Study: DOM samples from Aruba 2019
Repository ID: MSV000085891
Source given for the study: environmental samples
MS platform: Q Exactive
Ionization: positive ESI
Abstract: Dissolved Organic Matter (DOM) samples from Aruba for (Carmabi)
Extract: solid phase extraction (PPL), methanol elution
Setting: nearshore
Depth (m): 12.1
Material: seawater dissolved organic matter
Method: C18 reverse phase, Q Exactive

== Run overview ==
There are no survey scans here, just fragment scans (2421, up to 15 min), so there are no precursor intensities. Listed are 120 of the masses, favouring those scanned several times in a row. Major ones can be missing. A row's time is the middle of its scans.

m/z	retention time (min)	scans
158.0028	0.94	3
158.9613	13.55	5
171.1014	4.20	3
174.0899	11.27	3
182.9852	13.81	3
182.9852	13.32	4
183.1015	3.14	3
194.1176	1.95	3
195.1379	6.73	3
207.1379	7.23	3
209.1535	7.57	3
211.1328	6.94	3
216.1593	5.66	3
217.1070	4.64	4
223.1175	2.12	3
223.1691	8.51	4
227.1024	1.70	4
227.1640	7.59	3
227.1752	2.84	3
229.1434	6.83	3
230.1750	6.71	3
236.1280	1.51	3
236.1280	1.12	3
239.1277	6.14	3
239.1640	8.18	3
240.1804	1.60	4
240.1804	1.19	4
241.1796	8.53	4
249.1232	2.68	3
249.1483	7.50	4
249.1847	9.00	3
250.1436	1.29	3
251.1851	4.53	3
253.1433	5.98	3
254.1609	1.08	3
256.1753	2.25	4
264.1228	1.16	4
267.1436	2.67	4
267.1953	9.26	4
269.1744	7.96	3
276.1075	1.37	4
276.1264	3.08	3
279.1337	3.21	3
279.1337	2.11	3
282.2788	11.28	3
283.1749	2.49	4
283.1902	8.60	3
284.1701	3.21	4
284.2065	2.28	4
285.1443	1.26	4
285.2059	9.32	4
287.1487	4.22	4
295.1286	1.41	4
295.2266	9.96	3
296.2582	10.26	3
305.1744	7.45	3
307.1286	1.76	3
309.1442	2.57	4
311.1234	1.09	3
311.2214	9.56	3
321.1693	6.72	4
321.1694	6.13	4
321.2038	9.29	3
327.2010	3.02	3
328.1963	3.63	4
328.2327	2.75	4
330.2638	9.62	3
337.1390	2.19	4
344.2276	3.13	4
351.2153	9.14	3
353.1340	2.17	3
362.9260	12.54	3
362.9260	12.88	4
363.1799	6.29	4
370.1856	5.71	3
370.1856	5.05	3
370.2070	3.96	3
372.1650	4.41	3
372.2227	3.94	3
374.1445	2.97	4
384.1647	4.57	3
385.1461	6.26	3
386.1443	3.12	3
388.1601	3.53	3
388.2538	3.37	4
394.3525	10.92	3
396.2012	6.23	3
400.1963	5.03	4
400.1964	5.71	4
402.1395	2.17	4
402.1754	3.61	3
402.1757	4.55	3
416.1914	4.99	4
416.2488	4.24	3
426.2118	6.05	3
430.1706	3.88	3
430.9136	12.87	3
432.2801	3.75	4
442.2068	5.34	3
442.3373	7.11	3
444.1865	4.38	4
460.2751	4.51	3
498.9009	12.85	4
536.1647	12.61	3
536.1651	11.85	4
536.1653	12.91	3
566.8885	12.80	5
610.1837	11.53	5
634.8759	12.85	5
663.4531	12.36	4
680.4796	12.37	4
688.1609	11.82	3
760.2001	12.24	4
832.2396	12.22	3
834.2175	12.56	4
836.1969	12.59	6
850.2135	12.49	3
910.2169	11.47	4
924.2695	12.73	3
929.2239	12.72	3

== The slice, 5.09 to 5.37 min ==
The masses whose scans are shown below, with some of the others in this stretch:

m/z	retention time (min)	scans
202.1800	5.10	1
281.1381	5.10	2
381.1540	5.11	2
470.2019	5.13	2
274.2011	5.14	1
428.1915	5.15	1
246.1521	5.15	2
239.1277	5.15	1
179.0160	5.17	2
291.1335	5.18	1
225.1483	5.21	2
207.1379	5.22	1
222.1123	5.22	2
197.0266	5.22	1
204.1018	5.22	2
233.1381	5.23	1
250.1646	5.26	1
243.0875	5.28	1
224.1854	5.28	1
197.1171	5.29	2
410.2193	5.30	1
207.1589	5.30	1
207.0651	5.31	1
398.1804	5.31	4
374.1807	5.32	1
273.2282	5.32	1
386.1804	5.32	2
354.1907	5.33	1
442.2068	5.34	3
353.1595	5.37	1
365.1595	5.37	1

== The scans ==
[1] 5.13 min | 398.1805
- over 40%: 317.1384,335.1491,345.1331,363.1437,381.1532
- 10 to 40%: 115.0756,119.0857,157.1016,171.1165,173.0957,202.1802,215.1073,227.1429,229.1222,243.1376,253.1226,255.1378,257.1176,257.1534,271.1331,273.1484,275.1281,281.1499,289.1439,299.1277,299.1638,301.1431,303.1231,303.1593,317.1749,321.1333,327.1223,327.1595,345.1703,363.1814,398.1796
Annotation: Ion C19H28NO8+, likely [M+NH4]+ of C19H24O8; structure open.
Peak formulas, by exact mass: 115.0756: C6H11O2+ | 119.0857: C9H11+ | 157.1016: C12H13+ | 171.1165: C13H15+ | 173.0957: C12H13O+ | 202.1802: C11H24NO2+ | 215.1073: C14H15O2+ | 227.1429: C16H19O+ | 229.1222: C15H17O2+ | 243.1376: C16H19O2+ | 253.1226: C17H17O2+ | 255.1378: C17H19O2+ | 257.1176: C16H17O3+ | 257.1534: C17H21O2+ | 271.1331: C17H19O3+ | 273.1484: C17H21O3+ | 275.1281: C16H19O4+ | 289.1439: C17H21O4+ | 299.1277: C18H19O4+ | 301.1431: C18H21O4+ | 303.1231: C17H19O5+ | 303.1593: C18H23O4+ loss of CH5NO4 | 317.1384: C18H21O5+ | 321.1333: C17H21O6+ loss of C2H7NO2 | 327.1223: C19H19O5+ | 335.1491: C18H23O6+ loss of CH5NO2 | 345.1331: C19H21O6+ loss of 2 H2O + NH3 | 363.1437: C19H23O7+ loss of H2O + NH3 | 398.1796: C19H28NO8+ precursor

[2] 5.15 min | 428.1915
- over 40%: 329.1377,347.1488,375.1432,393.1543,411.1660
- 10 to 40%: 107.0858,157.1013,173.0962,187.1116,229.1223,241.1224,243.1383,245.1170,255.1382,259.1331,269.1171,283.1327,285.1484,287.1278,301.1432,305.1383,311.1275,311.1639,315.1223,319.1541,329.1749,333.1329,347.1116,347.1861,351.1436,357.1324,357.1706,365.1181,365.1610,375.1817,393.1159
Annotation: Ion C20H30NO9+, likely [M+NH4]+ of C20H26O9; structure open.
Peak formulas, by exact mass: 107.0858: C8H11+ | 157.1013: C12H13+ | 173.0962: C12H13O+ | 187.1116: C13H15O+ | 229.1223: C15H17O2+ | 243.1383: C16H19O2+ | 245.1170: C15H17O3+ | 255.1382: C17H19O2+ | 259.1331: C16H19O3+ | 269.1171: C17H17O3+ | 283.1327: C18H19O3+ | 285.1484: C18H21O3+ | 287.1278: C17H19O4+ | 301.1432: C18H21O4+ | 305.1383: C17H21O5+ | 311.1275: C19H19O4+ | 315.1223: C18H19O5+ | 319.1541: C18H23O5+ | 329.1377: C19H21O5+ | 333.1329: C18H21O6+ | 347.1488: C19H23O6+ | 351.1436: C18H23O7+ loss of C2H7NO2 | 365.1610: C19H25O7+ loss of CH5NO2 | 375.1432: C20H23O7+ loss of 2 H2O + NH3 | 393.1543: C20H25O8+ loss of H2O + NH3 | 411.1660: C20H27O9+ loss of NH3

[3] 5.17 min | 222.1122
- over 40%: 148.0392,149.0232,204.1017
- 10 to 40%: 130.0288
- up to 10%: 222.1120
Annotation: Ion C12H16NO3+, likely [M+H]+ of C12H15NO3; structure open.
Possible structures for C12H15NO3 [M+H]+ (probability): 2-(butylcarbamoyl)benzoic acid, CCCCNC(=O)c1ccccc1C(=O)O (0.12) | 2-(2-methylpropylcarbamoyl)benzoic acid, CC(C)CNC(=O)c1ccccc1C(=O)O (0.09) | something else (0.79)
Peak formulas, by exact mass: 148.0392: C8H6NO2+ loss of C4H10O | 149.0232: C8H5O3+ loss of C4H11N | 204.1017: C12H14NO2+ loss of H2O | 222.1120: C12H16NO3+ precursor

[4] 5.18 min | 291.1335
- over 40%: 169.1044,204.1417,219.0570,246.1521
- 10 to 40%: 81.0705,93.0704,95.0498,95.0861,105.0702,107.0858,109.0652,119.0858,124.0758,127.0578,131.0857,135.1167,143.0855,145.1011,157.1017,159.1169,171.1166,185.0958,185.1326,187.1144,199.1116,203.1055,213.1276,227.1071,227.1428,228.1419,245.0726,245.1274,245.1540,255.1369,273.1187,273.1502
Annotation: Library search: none. No formula scored well. Precursor loses CH2O2 to 245.1274. Small ions: 171.1166 C13H15+, 159.1169 C12H15+, 157.1017 C12H13+, 145.1011 C11H13+, 143.0855 C11H11+, 135.1167 C10H15+, 131.0857 C10H11+, 124.0758 C7H10NO+, 119.0858 C9H11+, 109.0652 C7H9O+, 107.0858 C8H11+, 105.0702 C8H9+, 95.0861 C7H11+, 93.0704 C7H9+.

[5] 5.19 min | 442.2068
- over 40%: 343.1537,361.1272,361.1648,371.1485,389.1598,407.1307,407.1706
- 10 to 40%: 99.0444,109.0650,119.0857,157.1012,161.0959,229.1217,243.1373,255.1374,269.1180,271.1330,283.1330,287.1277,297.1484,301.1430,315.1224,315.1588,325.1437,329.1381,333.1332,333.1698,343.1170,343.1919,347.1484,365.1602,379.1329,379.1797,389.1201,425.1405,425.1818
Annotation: Ion C21H32NO9+, likely [M+NH4]+ of C21H28O9; structure open.
Peak formulas, by exact mass: 99.0444: C5H7O2+ | 109.0650: C7H9O+ | 119.0857: C9H11+ | 157.1012: C12H13+ | 161.0959: C11H13O+ | 229.1217: C15H17O2+ | 243.1373: C16H19O2+ | 283.1330: C18H19O3+ | 297.1484: C19H21O3+ | 301.1430: C18H21O4+ | 315.1224: C18H19O5+ | 315.1588: C19H23O4+ | 325.1437: C20H21O4+ | 329.1381: C19H21O5+ | 333.1332: C18H21O6+ | 333.1698: C19H25O5+ | 343.1170: C19H19O6+ | 343.1537: C20H23O5+ | 347.1484: C19H23O6+ | 361.1648: C20H25O6+ | 365.1602: C19H25O7+ loss of C2H7NO2 | 371.1485: C21H23O6+ | 389.1598: C21H25O7+ loss of 2 H2O + NH3 | 407.1706: C21H27O8+ loss of H2O + NH3 | 425.1818: C21H29O9+ loss of NH3

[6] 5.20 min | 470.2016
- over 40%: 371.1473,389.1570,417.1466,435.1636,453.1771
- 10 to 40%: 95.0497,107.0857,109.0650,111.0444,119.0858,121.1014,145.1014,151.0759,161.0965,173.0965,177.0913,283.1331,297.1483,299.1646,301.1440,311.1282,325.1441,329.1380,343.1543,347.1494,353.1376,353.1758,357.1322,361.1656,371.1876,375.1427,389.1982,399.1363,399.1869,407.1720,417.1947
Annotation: Ion C22H32NO10+, likely [M+NH4]+ of C22H28O10; structure open.
Peak formulas, by exact mass: 95.0497: C6H7O+ | 107.0857: C8H11+ | 109.0650: C7H9O+ | 111.0444: C6H7O2+ | 119.0858: C9H11+ | 121.1014: C9H13+ | 145.1014: C11H13+ | 151.0759: C9H11O2+ | 161.0965: C11H13O+ | 173.0965: C12H13O+ | 177.0913: C11H13O2+ | 297.1483: C19H21O3+ | 299.1646: C19H23O3+ | 301.1440: C18H21O4+ | 311.1282: C19H19O4+ | 325.1441: C20H21O4+ | 329.1380: C19H21O5+ | 343.1543: C20H23O5+ | 347.1494: C19H23O6+ | 361.1656: C20H25O6+ | 453.1771: C22H29O10+ loss of NH3

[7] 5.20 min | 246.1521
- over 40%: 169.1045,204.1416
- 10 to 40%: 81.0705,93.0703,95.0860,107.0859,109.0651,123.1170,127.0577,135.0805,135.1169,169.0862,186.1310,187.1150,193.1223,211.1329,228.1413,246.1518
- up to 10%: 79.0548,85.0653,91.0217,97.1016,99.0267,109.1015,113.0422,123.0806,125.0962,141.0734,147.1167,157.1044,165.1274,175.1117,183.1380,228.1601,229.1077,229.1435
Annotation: The ion is C12H24NO2S+.
Peak formulas, by exact mass: 79.0548: C6H7+ | 81.0705: C6H9+ | 85.0653: C5H9O+ | 93.0703: C7H9+ | 95.0860: C7H11+ | 107.0859: C8H11+ | 109.0651: C7H9O+ | 109.1015: C8H13+ | 113.0422: C6H9S+ | 123.0806: C8H11O+ | 123.1170: C9H15+ | 127.0577: C7H11S+ | 135.0805: C9H11O+ | 135.1169: C10H15+ | 141.0734: C8H13S+ | 147.1167: C11H15+ | 157.1044: C9H17S+ loss of C3H7NO2 | 165.1274: C11H17O+ | 169.1045: C10H17S+ loss of C2H7NO2 | 183.1380: C11H19O2+ loss of CH5NS | 186.1310: C10H20NS+ loss of C2H4O2 | 187.1150: C10H19OS+ loss of C2H5NO | 204.1416: C10H22NOS+ loss of C2H2O | 228.1413: C12H22NOS+ loss of H2O | 246.1518: C12H24NO2S+ precursor

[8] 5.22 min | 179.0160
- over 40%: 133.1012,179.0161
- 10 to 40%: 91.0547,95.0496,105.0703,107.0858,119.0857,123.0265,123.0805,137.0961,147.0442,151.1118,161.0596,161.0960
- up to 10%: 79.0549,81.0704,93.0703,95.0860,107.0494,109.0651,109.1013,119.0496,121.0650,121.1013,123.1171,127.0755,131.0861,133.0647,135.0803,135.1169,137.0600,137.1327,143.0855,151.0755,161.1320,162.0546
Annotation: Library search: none. No formula scored well. Small ions: 91.0547 C7H7+. Often a marker: 91.0547 (benzyl or tropylium); isomers are possible.

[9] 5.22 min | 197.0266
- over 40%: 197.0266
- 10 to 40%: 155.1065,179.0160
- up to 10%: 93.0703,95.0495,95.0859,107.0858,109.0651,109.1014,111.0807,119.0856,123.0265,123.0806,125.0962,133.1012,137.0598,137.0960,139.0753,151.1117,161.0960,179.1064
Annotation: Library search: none. No formula scored well. Precursor loses H2O to 179.0160. Small ions: 95.0495 C6H7O+.

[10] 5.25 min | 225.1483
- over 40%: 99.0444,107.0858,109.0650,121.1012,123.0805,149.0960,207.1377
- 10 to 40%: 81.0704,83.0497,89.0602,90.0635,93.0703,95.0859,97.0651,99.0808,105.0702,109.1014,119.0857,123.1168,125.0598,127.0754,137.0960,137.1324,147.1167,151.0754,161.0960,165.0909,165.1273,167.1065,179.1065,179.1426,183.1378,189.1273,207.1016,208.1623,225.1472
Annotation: Ion C13H21O3+, likely [M+H]+ of C13H20O3; structure open.
Peak formulas, by exact mass: 81.0704: C6H9+ | 83.0497: C5H7O+ | 93.0703: C7H9+ | 95.0859: C7H11+ | 97.0651: C6H9O+ | 99.0444: C5H7O2+ | 99.0808: C6H11O+ | 105.0702: C8H9+ | 107.0858: C8H11+ | 109.0650: C7H9O+ | 109.1014: C8H13+ | 119.0857: C9H11+ | 121.1012: C9H13+ | 123.0805: C8H11O+ | 123.1168: C9H15+ | 125.0598: C7H9O2+ | 127.0754: C7H11O2+ loss of C6H10O | 137.0960: C9H13O+ loss of C4H8O2 | 137.1324: C10H17+ loss of C3H4O3 | 147.1167: C11H15+ loss of C2H6O3 | 149.0960: C10H13O+ loss of C3H8O2 | 151.0754: C9H11O2+ loss of C4H10O | 161.0960: C11H13O+ | 165.0909: C10H13O2+ loss of C3H8O | 165.1273: C11H17O+ loss of C2H4O2 | 167.1065: C10H15O2+ loss of C3H6O | 179.1065: C11H15O2+ loss of C2H6O | 179.1426: C12H19O+ loss of CH2O2 | 183.1378: C11H19O2+ loss of C2H2O | 189.1273: C13H17O+ loss of 2 H2O | 207.1377: C13H19O2+ loss of H2O | 225.1472: C13H21O3+ precursor

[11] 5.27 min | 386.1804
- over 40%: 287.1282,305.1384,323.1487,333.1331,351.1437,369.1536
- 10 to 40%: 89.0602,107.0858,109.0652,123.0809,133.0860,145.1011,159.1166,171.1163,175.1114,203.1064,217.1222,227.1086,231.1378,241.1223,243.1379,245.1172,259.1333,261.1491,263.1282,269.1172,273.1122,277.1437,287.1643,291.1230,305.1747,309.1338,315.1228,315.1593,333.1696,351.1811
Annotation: Ion C18H28NO8+, likely [M+NH4]+ of C18H24O8; structure open.
Peak formulas, by exact mass: 89.0602: C4H9O2+ | 107.0858: C8H11+ | 109.0652: C7H9O+ | 123.0809: C8H11O+ | 133.0860: C6H13O3+ | 145.1011: C11H13+ | 159.1166: C12H15+ | 171.1163: C13H15+ | 175.1114: C12H15O+ | 203.1064: C13H15O2+ | 217.1222: C14H17O2+ | 231.1378: C15H19O2+ | 241.1223: C16H17O2+ | 243.1379: C16H19O2+ | 245.1172: C15H17O3+ | 259.1333: C16H19O3+ | 261.1491: C16H21O3+ | 263.1282: C15H19O4+ | 269.1172: C17H17O3+ | 273.1122: C16H17O4+ | 277.1437: C16H21O4+ | 287.1282: C17H19O4+ | 291.1230: C16H19O5+ | 305.1384: C17H21O5+ | 309.1338: C16H21O6+ loss of C2H7NO2 | 315.1228: C18H19O5+ | 323.1487: C17H23O6+ loss of CH5NO2 | 333.1331: C18H21O6+ loss of 2 H2O + NH3 | 351.1437: C18H23O7+ loss of H2O + NH3

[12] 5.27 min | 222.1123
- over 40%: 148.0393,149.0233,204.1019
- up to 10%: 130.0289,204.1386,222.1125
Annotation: Ion C12H16NO3+, likely [M+H]+ of C12H15NO3; structure open.
Possible structures for C12H15NO3 [M+H]+ (probability): 2-(butylcarbamoyl)benzoic acid, CCCCNC(=O)c1ccccc1C(=O)O (0.12) | 2-(2-methylpropylcarbamoyl)benzoic acid, CC(C)CNC(=O)c1ccccc1C(=O)O (0.09) | something else (0.79)
Peak formulas, by exact mass: 148.0393: C8H6NO2+ loss of C4H10O | 149.0233: C8H5O3+ loss of C4H11N | 204.1019: C12H14NO2+ loss of H2O | 222.1125: C12H16NO3+ precursor

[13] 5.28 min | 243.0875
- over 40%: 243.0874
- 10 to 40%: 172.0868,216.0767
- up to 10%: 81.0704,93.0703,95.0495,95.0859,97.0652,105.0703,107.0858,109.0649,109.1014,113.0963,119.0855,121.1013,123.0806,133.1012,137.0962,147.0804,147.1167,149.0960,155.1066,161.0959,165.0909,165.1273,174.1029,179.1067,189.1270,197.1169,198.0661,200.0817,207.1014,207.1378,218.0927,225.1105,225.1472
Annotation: Likely lumichrome, Cc1cc2nc3[nH]c(=O)[nH]c(=O)c3nc2cc1C (C12H10N4O2, [M+H]+).
Possible structures for C12H10N4O2 [M+H]+ (probability): lumichrome, Cc1cc2nc3[nH]c(=O)[nH]c(=O)c3nc2cc1C (0.75) | 8,9-dimethyl-1H-pyrimido[5,4-c]cinnoline-2,4-dione, Cc1cc2nnc3c(=O)[nH]c(=O)[nH]c3c2cc1C (0.05) | something else (0.20)
Peak formulas, by exact mass: 95.0495: C6H7O+ | 105.0703: C8H9+ | 119.0855: C9H11+ | 147.0804: C10H11O+ loss of C2N4O | 172.0868: C10H10N3+ loss of C2HNO2 | 198.0661: C11H8N3O+ loss of CH3NO | 200.0817: C11H10N3O+ loss of HNCO | 216.0767: C11H10N3O2+ loss of HCN | 243.0874: C12H11N4O2+ precursor

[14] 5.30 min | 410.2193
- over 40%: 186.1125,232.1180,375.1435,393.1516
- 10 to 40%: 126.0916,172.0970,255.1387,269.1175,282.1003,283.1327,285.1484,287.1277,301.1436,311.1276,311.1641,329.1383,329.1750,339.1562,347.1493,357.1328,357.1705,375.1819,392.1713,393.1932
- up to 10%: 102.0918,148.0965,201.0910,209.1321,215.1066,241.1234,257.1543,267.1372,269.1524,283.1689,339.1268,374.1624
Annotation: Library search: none. No formula scored well. Precursor loses NH3 to 393.1932, H2O + NH3 to 375.1819. Small ions: 172.0970 C8H14NO3+, 148.0965 C6H14NO3+, 126.0916 C7H12NO+, 102.0918 C5H12NO+.

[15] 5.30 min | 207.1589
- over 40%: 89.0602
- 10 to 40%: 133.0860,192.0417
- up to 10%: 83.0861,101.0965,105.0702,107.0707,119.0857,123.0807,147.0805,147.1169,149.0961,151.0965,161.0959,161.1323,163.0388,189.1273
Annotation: Likely Triethylene glycol monobutyl ether, CCCCOCCOCCOCCO or a close isomer (C10H22O4, [M+H]+).
Possible structures for C10H22O4 [M+H]+ (probability): Triethylene glycol monobutyl ether, CCCCOCCOCCOCCO (0.27) | something else (0.73)
Peak formulas, by exact mass: 83.0861: C6H11+ | 89.0602: C4H9O2+ | 101.0965: C6H13O+ | 105.0702: C8H9+ | 119.0857: C9H11+ | 133.0860: C6H13O3+ loss of C4H10O | 151.0965: C6H15O4+ loss of C4H8

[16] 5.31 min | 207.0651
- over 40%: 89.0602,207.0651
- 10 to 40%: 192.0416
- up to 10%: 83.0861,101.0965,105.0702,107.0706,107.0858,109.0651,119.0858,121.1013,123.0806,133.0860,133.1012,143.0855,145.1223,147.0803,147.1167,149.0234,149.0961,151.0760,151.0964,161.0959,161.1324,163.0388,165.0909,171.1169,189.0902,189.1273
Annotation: Ion C11H11O4+, likely [M+H]+ of C11H10O4; structure open.

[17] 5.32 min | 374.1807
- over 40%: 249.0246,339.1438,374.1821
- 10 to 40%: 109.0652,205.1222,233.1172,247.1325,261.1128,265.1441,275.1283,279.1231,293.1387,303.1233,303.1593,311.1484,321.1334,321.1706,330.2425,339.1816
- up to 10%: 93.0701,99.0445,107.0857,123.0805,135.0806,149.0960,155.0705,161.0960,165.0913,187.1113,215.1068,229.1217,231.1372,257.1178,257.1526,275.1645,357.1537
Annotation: Ion C17H28NO8+, likely [M+NH4]+ of C17H24O8; structure open.
Peak formulas, by exact mass: 93.0701: C7H9+ | 99.0445: C5H7O2+ | 107.0857: C8H11+ | 109.0652: C7H9O+ | 123.0805: C8H11O+ | 135.0806: C9H11O+ | 149.0960: C10H13O+ | 155.0705: C8H11O3+ | 161.0960: C11H13O+ | 165.0913: C10H13O2+ | 187.1113: C13H15O+ | 205.1222: C13H17O2+ | 215.1068: C14H15O2+ | 229.1217: C15H17O2+ | 233.1172: C14H17O3+ | 247.1325: C15H19O3+ | 257.1178: C16H17O3+ | 261.1128: C15H17O4+ | 265.1441: C15H21O4+ | 275.1283: C16H19O4+ | 279.1231: C15H19O5+ | 293.1387: C16H21O5+ | 303.1233: C17H19O5+ | 311.1484: C16H23O6+ loss of CH5NO2 | 321.1334: C17H21O6+ loss of 2 H2O + NH3 | 339.1438: C17H23O7+ loss of H2O + NH3 | 357.1537: C17H25O8+ loss of NH3 | 374.1821: C17H28NO8+ precursor

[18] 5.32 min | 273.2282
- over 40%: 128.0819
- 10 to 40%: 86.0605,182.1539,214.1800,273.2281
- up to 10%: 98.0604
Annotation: Ion C13H29N4O2+, likely [M+H]+ of C13H28N4O2; structure open.
Possible structures for C13H28N4O2 [M+H]+ (probability): 3-carbamimidamido-N-(2-methoxyheptyl)-2-methylpropanamide, CCCCCC(CNC(=O)C(C)CNC(=N)N)OC (0.20) | CCCCCC(CNC(=O)C(C)CNC=NN)OC (0.17) | something else (0.63)
Peak formulas, by exact mass: 86.0605: C4H8NO+ | 98.0604: C5H8NO+ | 128.0819: C5H10N3O+ | 182.1539: C11H20NO+ loss of C2H9N3O | 214.1800: C12H24NO2+ loss of CH5N3 | 273.2281: C13H29N4O2+ precursor

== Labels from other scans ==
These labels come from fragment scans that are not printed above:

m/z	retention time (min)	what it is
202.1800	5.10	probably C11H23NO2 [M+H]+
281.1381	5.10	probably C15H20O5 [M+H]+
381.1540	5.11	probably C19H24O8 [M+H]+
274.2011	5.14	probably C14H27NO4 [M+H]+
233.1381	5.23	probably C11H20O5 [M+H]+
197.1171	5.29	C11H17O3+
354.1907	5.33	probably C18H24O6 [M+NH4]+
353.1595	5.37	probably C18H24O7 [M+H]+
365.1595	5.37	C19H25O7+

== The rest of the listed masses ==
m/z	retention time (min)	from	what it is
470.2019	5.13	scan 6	probably C22H28O10 [M+NH4]+
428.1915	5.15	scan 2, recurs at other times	probably C20H26O9 [M+NH4]+ (perhaps background, or a peak's tail)
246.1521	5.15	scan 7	C12H24NO2S+
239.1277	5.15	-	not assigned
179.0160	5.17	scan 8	not assigned
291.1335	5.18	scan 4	not assigned
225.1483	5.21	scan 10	probably C13H20O3 [M+H]+
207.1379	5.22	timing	probably [M+H-H2O]+ of the molecule that gives 225.1483 (C13H20O3)
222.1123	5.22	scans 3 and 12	probably C12H15NO3 [M+H]+
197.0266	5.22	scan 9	not assigned
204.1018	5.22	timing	probably [M+H-H2O]+ of the molecule that gives 222.1123 (C12H15NO3)
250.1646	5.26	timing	probably [M+NH4]+ of the molecule that gives 233.1381 (C11H20O5)
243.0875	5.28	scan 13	likely lumichrome, C12H10N4O2 [M+H]+
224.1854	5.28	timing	probably [M+NH4]+ of the molecule that gives 207.1589 (likely Triethylene glycol monobutyl ether or an isomer), usually a lab contaminant
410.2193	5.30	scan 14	not assigned
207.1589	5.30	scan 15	likely Triethylene glycol monobutyl ether or an isomer, C10H22O4 [M+H]+, usually a lab contaminant
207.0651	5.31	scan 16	probably C11H10O4 [M+H]+
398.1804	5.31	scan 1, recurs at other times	probably C19H24O8 [M+NH4]+ (perhaps background, or a peak's tail)
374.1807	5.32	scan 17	probably C17H24O8 [M+NH4]+
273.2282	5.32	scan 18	probably C13H28N4O2 [M+H]+
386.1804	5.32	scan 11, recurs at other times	probably C18H24O8 [M+NH4]+ (perhaps background, or a peak's tail)
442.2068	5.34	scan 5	probably C21H28O9 [M+NH4]+

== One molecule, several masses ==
- At 5.21 min, 2 masses probably come from one molecule, C13H20O3: 225.1483 [M+H]+ and 207.1379 [M+H-H2O]+.
- At 5.22 min, 2 masses probably come from one molecule, C12H15NO3: 222.1123 [M+H]+ and 204.1018 [M+H-H2O]+.
- At 5.23 min, 2 masses probably come from one molecule, C11H20O5: 233.1381 [M+H]+ and 250.1646 [M+NH4]+.
- At 5.30 min, 2 masses probably come from one molecule, likely Triethylene glycol monobutyl ether or an isomer (C10H22O4), usually a lab contaminant: 207.1589 [M+H]+ and 224.1854 [M+NH4]+.